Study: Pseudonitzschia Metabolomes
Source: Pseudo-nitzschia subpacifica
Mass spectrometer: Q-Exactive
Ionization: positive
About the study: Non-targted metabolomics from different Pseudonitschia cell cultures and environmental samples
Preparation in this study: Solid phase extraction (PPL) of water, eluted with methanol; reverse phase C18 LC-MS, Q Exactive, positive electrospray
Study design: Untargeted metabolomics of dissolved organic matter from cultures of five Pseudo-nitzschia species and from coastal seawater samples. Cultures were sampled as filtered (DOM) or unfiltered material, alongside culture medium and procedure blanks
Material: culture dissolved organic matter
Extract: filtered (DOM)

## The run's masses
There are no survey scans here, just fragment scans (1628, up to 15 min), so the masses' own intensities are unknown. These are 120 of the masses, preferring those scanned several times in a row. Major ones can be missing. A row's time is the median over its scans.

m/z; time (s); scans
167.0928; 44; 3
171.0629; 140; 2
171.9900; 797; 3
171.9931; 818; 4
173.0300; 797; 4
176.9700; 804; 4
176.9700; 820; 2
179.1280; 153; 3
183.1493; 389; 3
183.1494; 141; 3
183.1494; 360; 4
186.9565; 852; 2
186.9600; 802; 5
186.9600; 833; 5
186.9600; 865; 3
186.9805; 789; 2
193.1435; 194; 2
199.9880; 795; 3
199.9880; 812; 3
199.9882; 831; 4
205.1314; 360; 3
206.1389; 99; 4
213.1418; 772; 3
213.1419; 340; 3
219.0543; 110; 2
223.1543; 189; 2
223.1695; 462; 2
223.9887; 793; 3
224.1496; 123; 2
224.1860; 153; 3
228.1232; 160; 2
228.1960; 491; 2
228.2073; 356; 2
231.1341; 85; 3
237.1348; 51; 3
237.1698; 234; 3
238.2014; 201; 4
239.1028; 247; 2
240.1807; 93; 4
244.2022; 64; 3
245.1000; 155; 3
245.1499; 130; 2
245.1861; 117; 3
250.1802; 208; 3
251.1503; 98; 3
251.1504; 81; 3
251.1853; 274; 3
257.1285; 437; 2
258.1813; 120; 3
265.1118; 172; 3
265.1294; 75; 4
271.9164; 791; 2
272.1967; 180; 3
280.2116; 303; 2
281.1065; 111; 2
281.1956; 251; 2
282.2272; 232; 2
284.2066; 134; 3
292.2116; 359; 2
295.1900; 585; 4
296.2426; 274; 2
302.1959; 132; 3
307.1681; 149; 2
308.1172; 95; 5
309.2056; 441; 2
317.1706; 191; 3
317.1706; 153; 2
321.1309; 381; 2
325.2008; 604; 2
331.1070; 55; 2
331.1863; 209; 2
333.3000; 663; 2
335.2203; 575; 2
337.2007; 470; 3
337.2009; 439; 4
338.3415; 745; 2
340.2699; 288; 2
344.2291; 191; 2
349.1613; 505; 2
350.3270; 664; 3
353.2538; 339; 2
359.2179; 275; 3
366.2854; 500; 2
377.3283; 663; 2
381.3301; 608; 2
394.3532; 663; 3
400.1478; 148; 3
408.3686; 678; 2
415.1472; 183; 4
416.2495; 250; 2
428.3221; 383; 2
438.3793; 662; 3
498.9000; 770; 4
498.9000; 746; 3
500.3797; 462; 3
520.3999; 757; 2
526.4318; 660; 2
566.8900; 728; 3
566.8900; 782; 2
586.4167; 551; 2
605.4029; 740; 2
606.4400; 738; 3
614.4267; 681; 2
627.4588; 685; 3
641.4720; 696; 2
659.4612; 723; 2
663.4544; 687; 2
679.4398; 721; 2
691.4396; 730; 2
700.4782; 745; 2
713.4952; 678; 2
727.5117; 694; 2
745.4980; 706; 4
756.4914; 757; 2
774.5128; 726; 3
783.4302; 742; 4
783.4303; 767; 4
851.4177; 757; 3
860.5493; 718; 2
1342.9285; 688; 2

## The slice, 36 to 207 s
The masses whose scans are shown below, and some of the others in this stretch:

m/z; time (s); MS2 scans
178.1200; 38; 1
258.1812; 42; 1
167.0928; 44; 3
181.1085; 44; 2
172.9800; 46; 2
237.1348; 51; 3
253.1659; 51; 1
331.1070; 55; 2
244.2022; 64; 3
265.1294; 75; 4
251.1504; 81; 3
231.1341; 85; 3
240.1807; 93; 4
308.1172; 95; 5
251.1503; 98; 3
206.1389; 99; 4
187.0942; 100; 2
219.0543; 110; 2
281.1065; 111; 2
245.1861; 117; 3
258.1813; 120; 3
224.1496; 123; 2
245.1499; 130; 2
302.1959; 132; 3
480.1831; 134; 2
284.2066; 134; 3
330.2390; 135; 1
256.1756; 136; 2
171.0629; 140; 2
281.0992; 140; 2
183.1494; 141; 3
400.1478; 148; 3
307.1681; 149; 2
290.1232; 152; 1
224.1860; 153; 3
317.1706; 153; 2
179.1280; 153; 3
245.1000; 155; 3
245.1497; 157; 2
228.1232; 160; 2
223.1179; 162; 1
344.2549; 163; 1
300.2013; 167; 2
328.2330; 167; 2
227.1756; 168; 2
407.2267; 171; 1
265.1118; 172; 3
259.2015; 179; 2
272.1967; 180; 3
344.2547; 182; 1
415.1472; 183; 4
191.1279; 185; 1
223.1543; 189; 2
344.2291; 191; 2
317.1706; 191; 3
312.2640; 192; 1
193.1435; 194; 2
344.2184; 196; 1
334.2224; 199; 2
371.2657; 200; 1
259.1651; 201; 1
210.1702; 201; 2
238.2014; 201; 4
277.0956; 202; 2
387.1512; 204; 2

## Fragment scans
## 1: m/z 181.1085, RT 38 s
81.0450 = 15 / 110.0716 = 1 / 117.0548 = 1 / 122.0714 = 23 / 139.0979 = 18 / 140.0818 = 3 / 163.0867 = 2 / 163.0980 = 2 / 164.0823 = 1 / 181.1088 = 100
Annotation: Composition C8H13N4O+; not identified further. Likely class: Diazines.
Peak assignments:
81.0450: C4H5N2+
110.0716: C5H8N3+ loss of C3H5NO
122.0714: C6H8N3+ loss of C2H5NO
139.0979: C6H11N4+ loss of C2H2O
140.0818: C6H10N3O+ loss of C2H3N
163.0980: C8H11N4+ loss of H2O
164.0823: C8H10N3O+ loss of NH3
181.1088: C8H13N4O+ precursor

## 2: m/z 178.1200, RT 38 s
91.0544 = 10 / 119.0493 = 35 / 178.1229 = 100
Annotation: Composition C11H16NO+; not identified further.
Peak assignments:
91.0544: C7H7+ loss of C4H9NO
119.0493: C8H7O+ loss of C3H9N
178.1229: C11H16NO+ precursor

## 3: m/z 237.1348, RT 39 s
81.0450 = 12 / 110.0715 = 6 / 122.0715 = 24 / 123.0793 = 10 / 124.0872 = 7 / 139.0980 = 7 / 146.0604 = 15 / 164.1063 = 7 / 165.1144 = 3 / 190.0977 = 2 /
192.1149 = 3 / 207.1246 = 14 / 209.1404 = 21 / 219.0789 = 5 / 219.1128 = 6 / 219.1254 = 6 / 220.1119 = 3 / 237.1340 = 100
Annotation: Composition C11H17N4O2+; not identified further.
Peak assignments:
81.0450: C4H5N2+
110.0715: C5H8N3+
122.0715: C6H8N3+
123.0793: C6H9N3+•
124.0872: C6H10N3+
139.0980: C6H11N4+ loss of C5H6O2
146.0604: C9H8NO+ loss of C2H9N3O
164.1063: C10H14NO+ loss of CH3N3O
165.1144: C8H13N4+ loss of C3H4O2
190.0977: C10H12N3O+ loss of CH5NO
207.1246: C10H15N4O+ loss of CH2O
209.1404: C10H17N4O+ loss of CO
237.1340: C11H17N4O2+ precursor

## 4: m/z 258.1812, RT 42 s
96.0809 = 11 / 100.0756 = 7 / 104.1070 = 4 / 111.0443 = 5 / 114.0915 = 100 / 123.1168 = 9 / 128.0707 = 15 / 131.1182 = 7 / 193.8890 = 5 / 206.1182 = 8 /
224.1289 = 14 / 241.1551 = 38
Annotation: C12H24N3O3+; most likely C12H23N3O3 as [M+H]+. No structure assigned. Likely class: Fatty Acyls.
Peak assignments:
96.0809: C6H10N+
100.0756: C5H10NO+
104.1070: C5H14NO+
111.0443: C6H7O2+
114.0915: C6H12NO+
123.1168: C9H15+
128.0707: C6H10NO2+
131.1182: C6H15N2O+
241.1551: C12H21N2O3+ loss of NH3
Possible structures for C12H23N3O3 [M+H]+ (probability):
NC(=O)CCCCCNC(=O)CCCCC(N)=O (in silico), p=0.18
not listed, p=0.82

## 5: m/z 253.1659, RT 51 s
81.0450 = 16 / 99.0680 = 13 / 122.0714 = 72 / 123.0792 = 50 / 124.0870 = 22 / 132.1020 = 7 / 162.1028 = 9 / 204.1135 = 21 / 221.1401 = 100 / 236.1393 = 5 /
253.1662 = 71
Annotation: Composition C12H21N4O2+; not identified further.
Peak assignments:
81.0450: C4H5N2+
122.0714: C6H8N3+
123.0792: C6H9N3+•
124.0870: C6H10N3+
132.1020: C6H14NO2+
162.1028: C9H12N3+ loss of C3H9NO2
204.1135: C11H14N3O+
236.1393: C12H18N3O2+ loss of NH3
253.1662: C12H21N4O2+ precursor

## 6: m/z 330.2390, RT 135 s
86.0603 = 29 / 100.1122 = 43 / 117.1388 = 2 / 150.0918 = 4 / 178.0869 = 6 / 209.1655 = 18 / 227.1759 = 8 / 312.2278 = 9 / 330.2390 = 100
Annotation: Composition C16H32N3O4+; not identified further.
Peak assignments:
86.0603: C4H8NO+
100.1122: C6H14N+
117.1388: C6H17N2+
150.0918: C9H12NO+
178.0869: C10H12NO2+
209.1655: C12H21N2O+
227.1759: C12H23N2O2+
312.2278: C16H30N3O3+ loss of H2O
330.2390: C16H32N3O4+ precursor

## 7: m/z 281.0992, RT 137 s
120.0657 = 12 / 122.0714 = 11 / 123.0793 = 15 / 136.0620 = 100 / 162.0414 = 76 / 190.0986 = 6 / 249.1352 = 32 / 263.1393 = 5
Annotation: C10H13N6O4+; most likely C10H12N6O4 as [M+H]+. No structure assigned.
Peak assignments:
120.0657: C4H10NO3+
122.0714: C6H8N3+
123.0793: C6H9N3+•
136.0620: C5H6N5+
162.0414: C6H4N5O+
Possible structures for C10H12N6O4 [M+H]+ (probability):
3-hydroxy-2-(7H-purin-6-ylcarbamoylamino)butanoic acid, CC(O)C(NC(=O)Nc1ncnc2nc[nH]c12)C(=O)O, p=0.47
not listed, p=0.53

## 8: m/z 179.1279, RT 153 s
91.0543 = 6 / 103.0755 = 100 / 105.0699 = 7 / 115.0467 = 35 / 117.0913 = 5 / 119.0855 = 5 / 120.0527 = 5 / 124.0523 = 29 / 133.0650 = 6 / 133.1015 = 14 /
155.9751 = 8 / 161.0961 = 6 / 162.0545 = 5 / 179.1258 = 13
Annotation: C8H19O4+; most likely C8H18O4 as [M+H]+. No structure assigned.
Peak assignments:
91.0543: C7H7+
103.0755: C5H11O2+ loss of C3H8O2
117.0913: C6H13O2+ loss of C2H6O2
Possible structures for C8H18O4 [M+H]+ (probability):
2-(2-(2-ethoxyethoxy)ethoxy)ethanol, COCCOCCOCCOC, p=0.13
3-[3-(2-hydroxyethoxy)propoxy]propan-1-ol, OCCCOCCCOCCO, p=0.04
not listed, p=0.83

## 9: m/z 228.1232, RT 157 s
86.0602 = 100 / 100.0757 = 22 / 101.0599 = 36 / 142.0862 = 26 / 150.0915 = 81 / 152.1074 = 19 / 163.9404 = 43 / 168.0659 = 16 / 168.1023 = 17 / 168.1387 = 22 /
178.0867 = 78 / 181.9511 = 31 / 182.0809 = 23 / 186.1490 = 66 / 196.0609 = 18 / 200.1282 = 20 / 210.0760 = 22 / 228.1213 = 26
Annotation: Composition C11H18NO4+; not identified further.
Peak assignments:
86.0602: C4H8NO+
100.0757: C5H10NO+
101.0599: C5H9O2+
142.0862: C7H12NO2+ loss of C4H6O2
150.0915: C9H12NO+ loss of C2H6O3
152.1074: C9H14NO+ loss of C2H4O3
168.0659: C8H10NO3+ loss of C3H8O
168.1023: C9H14NO2+ loss of C2H4O2
178.0867: C10H12NO2+
182.0809: C9H12NO3+ loss of C2H6O
200.1282: C10H18NO3+ loss of CO
228.1213: C11H18NO4+ precursor

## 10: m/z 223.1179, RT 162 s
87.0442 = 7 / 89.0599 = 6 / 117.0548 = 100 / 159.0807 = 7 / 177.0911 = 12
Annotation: C9H19O6+; most likely C9H18O6 as [M+H]+. No structure assigned.
Peak assignments:
87.0442: C4H7O2+
89.0599: C4H9O2+
117.0548: C5H9O3+

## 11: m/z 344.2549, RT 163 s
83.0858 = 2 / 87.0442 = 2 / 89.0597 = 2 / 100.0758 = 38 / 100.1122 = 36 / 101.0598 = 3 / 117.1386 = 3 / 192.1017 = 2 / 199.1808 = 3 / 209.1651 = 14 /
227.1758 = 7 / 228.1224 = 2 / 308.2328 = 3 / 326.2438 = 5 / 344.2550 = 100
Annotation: C17H34N3O4+; most likely C17H33N3O4 as [M+H]+. No structure assigned.
Peak assignments:
83.0858: C6H11+
87.0442: C4H7O2+
100.0758: C5H10NO+
100.1122: C6H14N+
101.0598: C5H9O2+
117.1386: C6H17N2+
199.1808: C11H23N2O+
209.1651: C12H21N2O+
227.1758: C12H23N2O2+
228.1224: C11H18NO4+
308.2328: C17H30N3O2+ loss of 2 H2O
326.2438: C17H32N3O3+ loss of H2O
344.2550: C17H34N3O4+ precursor
Possible structures for C17H33N3O4 [M+H]+ (probability):
NCCCCCCNC(=O)CCCCC(=O)NCCCCC(=O)O (in silico), p=0.17
not listed, p=0.83

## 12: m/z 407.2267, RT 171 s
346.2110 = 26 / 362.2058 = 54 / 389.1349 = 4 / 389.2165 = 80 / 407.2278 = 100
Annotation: C18H32N4NaO5+; most likely C18H32N4O5 as [M+Na]+. No structure assigned.
Peak assignments:
346.2110: C17H29N3NaO3+ loss of CH3NO2
362.2058: C17H29N3NaO4+ loss of CH3NO
389.2165: C18H30N4NaO4+ loss of H2O
407.2278: C18H32N4NaO5+ precursor

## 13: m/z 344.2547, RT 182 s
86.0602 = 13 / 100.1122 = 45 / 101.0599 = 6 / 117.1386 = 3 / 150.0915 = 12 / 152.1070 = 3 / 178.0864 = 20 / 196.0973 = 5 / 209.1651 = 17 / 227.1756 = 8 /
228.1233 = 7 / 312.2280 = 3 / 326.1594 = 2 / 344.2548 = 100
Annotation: C17H34N3O4+; most likely C17H33N3O4 as [M+H]+. No structure assigned.
Peak assignments:
86.0602: C4H8NO+
100.1122: C6H14N+
101.0599: C5H9O2+
117.1386: C6H17N2+
150.0915: C9H12NO+
152.1070: C9H14NO+
178.0864: C10H12NO2+
209.1651: C12H21N2O+
227.1756: C12H23N2O2+
228.1233: C11H18NO4+
312.2280: C16H30N3O3+ loss of CH4O
344.2548: C17H34N3O4+ precursor

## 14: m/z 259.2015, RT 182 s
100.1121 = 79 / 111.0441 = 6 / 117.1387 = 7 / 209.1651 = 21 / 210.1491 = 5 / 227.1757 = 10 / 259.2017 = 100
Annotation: C13H27N2O3+; most likely C13H26N2O3 as [M+H]+. No structure assigned. Likely class: Fatty Acyls.
Peak assignments:
100.1121: C6H14N+
111.0441: C6H7O2+
117.1387: C6H17N2+
209.1651: C12H21N2O+
210.1491: C12H20NO2+
227.1757: C12H23N2O2+ loss of CH4O
259.2017: C13H27N2O3+ precursor
Possible structures for C13H26N2O3 [M+H]+ (probability):
methyl 6-(6-aminohexylamino)-6-oxohexanoate, COC(=O)CCCCC(=O)NCCCCCCN, p=0.45
7-(6-aminohexylamino)-7-oxoheptanoic acid, NCCCCCCNC(=O)CCCCCC(=O)O, p=0.18
not listed, p=0.37

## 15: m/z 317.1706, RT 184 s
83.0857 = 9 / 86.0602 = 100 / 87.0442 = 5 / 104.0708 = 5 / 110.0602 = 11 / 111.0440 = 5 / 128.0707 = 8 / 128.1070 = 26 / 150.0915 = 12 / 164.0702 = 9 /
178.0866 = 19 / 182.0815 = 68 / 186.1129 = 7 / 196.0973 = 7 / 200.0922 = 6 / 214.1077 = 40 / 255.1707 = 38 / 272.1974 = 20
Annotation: C14H25N2O6+; most likely C14H24N2O6 as [M+H]+. No structure assigned. Likely class: Carboxylic acids and derivatives.
Peak assignments:
83.0857: C6H11+
86.0602: C4H8NO+
87.0442: C4H7O2+
104.0708: C4H10NO2+
110.0602: C6H8NO+
111.0440: C6H7O2+
128.0707: C6H10NO2+
128.1070: C7H14NO+
150.0915: C9H12NO+
164.0702: C9H10NO2+
182.0815: C9H12NO3+
186.1129: C9H16NO3+
196.0973: C10H14NO3+
200.0922: C9H14NO4+
214.1077: C10H16NO4+
255.1707: C13H23N2O3+ loss of CH2O3
Possible structures for C14H24N2O6 [M+H]+ (probability):
4-{5-[(3-carboxypropyl)carbamoyl]pentanamido}butanoic acid, O=C(O)CCCNC(=O)CCCCC(=O)NCCCC(=O)O, p=0.44
not listed, p=0.56

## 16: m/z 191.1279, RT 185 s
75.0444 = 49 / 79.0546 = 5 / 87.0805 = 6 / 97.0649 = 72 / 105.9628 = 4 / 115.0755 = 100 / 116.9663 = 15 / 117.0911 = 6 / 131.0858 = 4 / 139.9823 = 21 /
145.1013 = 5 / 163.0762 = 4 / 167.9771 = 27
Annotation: Composition C9H19O4+; not identified further.
Peak assignments:
75.0444: C3H7O2+
79.0546: C6H7+
87.0805: C5H11O+
97.0649: C6H9O+
115.0755: C6H11O2+ loss of C3H8O2
117.0911: C6H13O2+ loss of C3H6O2

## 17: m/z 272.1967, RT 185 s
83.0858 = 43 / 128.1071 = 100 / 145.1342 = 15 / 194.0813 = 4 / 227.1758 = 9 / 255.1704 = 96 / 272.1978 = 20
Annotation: Composition C13H26N3O3+; not identified further.
Peak assignments:
83.0858: C6H11+
128.1071: C7H14NO+
145.1342: C7H17N2O+
227.1758: C12H23N2O2+ loss of CH3NO
255.1704: C13H23N2O3+ loss of NH3
272.1978: C13H26N3O3+ precursor

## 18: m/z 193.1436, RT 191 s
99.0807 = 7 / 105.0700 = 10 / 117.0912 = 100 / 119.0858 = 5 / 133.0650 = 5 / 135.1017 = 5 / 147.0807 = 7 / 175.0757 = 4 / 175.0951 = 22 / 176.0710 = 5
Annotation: C9H21O4+; most likely C9H20O4 as [M+H]+. No structure assigned. Likely class: Organooxygen compounds.
Peak assignments:
99.0807: C6H11O+
105.0700: C8H9+
117.0912: C6H13O2+ loss of C3H8O2
135.1017: C6H15O3+ loss of C3H6O

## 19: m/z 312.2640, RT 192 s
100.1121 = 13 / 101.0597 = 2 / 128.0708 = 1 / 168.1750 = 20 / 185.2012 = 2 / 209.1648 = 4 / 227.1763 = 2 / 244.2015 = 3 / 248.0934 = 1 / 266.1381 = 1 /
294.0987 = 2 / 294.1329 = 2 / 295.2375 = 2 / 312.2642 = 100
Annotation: Composition C17H34N3O2+; not identified further.
Peak assignments:
100.1121: C6H14N+
101.0597: C5H9O2+
128.0708: C6H10NO2+
168.1750: C11H22N+
185.2012: C11H25N2+
209.1648: C12H21N2O+
227.1763: C12H23N2O2+ loss of C5H11N
244.2015: C12H26N3O2+ loss of C5H8
295.2375: C17H31N2O2+ loss of NH3
312.2642: C17H34N3O2+ precursor

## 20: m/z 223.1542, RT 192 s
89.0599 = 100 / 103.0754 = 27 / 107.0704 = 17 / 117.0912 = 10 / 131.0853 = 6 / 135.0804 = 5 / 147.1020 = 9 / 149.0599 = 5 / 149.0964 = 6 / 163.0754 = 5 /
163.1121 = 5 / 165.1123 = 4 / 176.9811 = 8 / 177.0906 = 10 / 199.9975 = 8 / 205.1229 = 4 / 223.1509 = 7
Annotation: C10H23O5+; most likely C10H22O5 as [M+H]+. No structure assigned. Likely class: Organooxygen compounds.
Peak assignments:
89.0599: C4H9O2+
103.0754: C5H11O2+
107.0704: C4H11O3+
117.0912: C6H13O2+
135.0804: C9H11O+
147.1020: C7H15O3+ loss of C3H8O2
165.1123: C7H17O4+ loss of C3H6O
Possible structures for C10H22O5 [M+H]+ (probability):
CC(O)COC(C)COCCOCCO (in silico), p=0.16
2-[2-[2-(2-hydroxyethoxy)ethoxy]propoxy]propan-1-ol, CC(CO)OCC(C)OCCOCCO, p=0.08
CC(CO)OC(C)COCCOCCO (in silico), p=0.03
not listed, p=0.73

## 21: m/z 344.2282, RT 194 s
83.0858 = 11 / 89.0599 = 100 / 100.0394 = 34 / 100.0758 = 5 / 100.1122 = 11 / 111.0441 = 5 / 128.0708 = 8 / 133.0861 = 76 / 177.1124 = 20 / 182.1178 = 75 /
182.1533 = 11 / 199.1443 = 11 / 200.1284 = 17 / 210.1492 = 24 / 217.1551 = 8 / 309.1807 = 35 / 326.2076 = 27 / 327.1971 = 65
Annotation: Composition C14H34NO8+; not identified further.
Peak assignments:
83.0858: C6H11+
89.0599: C4H9O2+
111.0441: C6H7O2+
133.0861: C6H13O3+
177.1124: C8H17O4+
182.1178: C10H16NO2+
182.1533: C11H20NO+
210.1492: C12H20NO2+

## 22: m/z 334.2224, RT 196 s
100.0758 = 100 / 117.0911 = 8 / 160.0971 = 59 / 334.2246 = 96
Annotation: Tentative composition C16H32NO6+. This ion alone may not settle the call.
Peak assignments:
100.0758: C5H10NO+
117.0911: C6H13O2+
160.0971: C7H14NO3+
334.2246: C16H32NO6+ precursor

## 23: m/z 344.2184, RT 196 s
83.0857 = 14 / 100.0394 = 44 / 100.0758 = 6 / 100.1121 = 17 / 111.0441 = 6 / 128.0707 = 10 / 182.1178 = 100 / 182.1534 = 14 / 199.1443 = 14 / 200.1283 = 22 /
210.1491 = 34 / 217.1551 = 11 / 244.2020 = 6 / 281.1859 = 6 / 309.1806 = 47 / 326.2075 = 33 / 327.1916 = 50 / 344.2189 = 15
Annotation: C16H30N3O5+; most likely C16H29N3O5 as [M+H]+. No structure assigned.
Peak assignments:
83.0857: C6H11+
100.0394: C4H6NO2+
100.0758: C5H10NO+
100.1121: C6H14N+
111.0441: C6H7O2+
128.0707: C6H10NO2+
182.1178: C10H16NO2+
182.1534: C11H20NO+
199.1443: C10H19N2O2+
200.1283: C10H18NO3+
210.1491: C12H20NO2+
217.1551: C10H21N2O3+
244.2020: C12H26N3O2+
281.1859: C15H25N2O3+ loss of CH5NO2
309.1806: C16H25N2O4+ loss of H2O + NH3
326.2075: C16H28N3O4+ loss of H2O
327.1916: C16H27N2O5+ loss of NH3
344.2189: C16H30N3O5+ precursor

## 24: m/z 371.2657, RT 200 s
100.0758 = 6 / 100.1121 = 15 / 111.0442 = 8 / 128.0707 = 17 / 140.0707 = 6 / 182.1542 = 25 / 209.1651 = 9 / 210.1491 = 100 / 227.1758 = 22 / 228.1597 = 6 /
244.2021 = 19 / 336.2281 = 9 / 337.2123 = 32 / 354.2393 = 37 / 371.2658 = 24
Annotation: Composition C18H35N4O4+; not identified further.
Peak assignments:
100.0758: C5H10NO+
100.1121: C6H14N+
111.0442: C6H7O2+
128.0707: C6H10NO2+
140.0707: C7H10NO2+
182.1542: C11H20NO+
209.1651: C12H21N2O+
210.1491: C12H20NO2+
227.1758: C12H23N2O2+
228.1597: C12H22NO3+
244.2021: C12H26N3O2+
336.2281: C18H30N3O3+ loss of H2O + NH3
354.2393: C18H32N3O4+ loss of NH3
371.2658: C18H35N4O4+ precursor

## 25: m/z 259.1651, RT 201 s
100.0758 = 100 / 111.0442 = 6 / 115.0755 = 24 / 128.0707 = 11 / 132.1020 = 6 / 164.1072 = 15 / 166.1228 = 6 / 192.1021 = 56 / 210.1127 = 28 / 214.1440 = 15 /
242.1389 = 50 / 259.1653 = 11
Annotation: C12H23N2O4+; most likely C12H22N2O4 as [M+H]+. No structure assigned.
Peak assignments:
100.0758: C5H10NO+
111.0442: C6H7O2+
115.0755: C6H11O2+
128.0707: C6H10NO2+
132.1020: C6H14NO2+
164.1072: C10H14NO+
166.1228: C10H16NO+ loss of C2H7NO3
192.1021: C11H14NO2+
210.1127: C11H16NO3+
214.1440: C11H20NO3+ loss of CH3NO
242.1389: C12H20NO4+ loss of NH3
259.1653: C12H23N2O4+ precursor

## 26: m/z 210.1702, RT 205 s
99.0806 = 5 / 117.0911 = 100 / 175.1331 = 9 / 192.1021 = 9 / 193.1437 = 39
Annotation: C9H24NO4+; most likely C9H20O4 as [M+NH4]+. No structure assigned.
Peak assignments:
99.0806: C6H11O+
117.0911: C6H13O2+
175.1331: C9H19O3+ loss of H2O + NH3
193.1437: C9H21O4+ loss of NH3
Possible structures for C9H20O4 [M+NH4]+ (probability):
1-[2-(2-hydroxypropoxy)propoxy]propan-2-ol, CC(O)COCC(C)OCC(C)O, p=0.12
3-[3-(3-hydroxypropoxy)propoxy]propan-1-ol, OCCCOCCCOCCCO, p=0.08
not listed, p=0.80

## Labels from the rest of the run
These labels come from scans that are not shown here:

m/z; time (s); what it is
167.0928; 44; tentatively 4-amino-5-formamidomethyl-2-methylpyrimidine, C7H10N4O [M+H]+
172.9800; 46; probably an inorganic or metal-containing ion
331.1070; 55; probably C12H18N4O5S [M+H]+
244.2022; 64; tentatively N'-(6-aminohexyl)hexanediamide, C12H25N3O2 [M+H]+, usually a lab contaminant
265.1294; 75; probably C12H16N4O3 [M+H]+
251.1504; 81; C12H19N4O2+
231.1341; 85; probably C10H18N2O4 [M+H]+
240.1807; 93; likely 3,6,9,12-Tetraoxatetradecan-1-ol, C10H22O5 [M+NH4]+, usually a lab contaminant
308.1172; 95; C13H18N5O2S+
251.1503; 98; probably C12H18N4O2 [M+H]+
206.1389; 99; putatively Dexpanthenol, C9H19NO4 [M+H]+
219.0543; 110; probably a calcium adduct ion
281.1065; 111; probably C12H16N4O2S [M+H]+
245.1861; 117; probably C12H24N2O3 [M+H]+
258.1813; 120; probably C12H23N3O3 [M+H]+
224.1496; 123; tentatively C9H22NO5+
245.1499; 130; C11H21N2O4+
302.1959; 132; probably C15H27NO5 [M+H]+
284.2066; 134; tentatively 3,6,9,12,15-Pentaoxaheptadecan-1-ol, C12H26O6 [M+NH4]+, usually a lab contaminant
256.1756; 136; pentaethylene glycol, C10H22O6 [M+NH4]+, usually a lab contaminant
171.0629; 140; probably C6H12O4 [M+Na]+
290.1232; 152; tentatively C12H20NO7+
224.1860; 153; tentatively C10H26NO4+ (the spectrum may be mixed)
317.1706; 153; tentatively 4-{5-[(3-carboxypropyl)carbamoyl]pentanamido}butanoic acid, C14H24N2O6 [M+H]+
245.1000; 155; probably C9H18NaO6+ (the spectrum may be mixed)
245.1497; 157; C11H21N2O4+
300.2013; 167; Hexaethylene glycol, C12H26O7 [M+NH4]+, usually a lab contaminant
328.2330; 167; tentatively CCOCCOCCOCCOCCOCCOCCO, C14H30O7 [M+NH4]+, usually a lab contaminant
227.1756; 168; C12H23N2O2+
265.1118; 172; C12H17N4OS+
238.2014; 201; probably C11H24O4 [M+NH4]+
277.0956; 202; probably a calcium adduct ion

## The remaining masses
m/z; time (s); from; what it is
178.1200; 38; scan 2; C11H16NO+
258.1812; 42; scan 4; probably C12H23N3O3 [M+H]+
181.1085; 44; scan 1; C8H13N4O+
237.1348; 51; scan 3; C11H17N4O2+
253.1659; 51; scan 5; C12H21N4O2+
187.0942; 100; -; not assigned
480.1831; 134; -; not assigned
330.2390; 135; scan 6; C16H32N3O4+
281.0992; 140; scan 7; probably C10H12N6O4 [M+H]+
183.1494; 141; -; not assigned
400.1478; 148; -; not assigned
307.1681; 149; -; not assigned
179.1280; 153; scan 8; probably C8H18O4 [M+H]+
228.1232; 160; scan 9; C11H18NO4+
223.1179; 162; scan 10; probably C9H18O6 [M+H]+
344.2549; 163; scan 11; probably C17H33N3O4 [M+H]+
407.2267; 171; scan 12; probably C18H32N4O5 [M+Na]+
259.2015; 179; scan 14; probably C13H26N2O3 [M+H]+
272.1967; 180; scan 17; C13H26N3O3+
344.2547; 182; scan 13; probably C17H33N3O4 [M+H]+
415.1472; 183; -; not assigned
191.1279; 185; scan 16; C9H19O4+
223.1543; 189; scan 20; probably C10H22O5 [M+H]+
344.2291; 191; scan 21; C14H34NO8+
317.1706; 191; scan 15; probably C14H24N2O6 [M+H]+
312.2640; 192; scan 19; C17H34N3O2+
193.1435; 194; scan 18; probably C9H20O4 [M+H]+
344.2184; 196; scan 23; probably C16H29N3O5 [M+H]+
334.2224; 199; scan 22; tentatively C16H32NO6+
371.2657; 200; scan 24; C18H35N4O4+
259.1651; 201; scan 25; probably C12H22N2O4 [M+H]+
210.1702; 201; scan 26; probably C9H20O4 [M+NH4]+
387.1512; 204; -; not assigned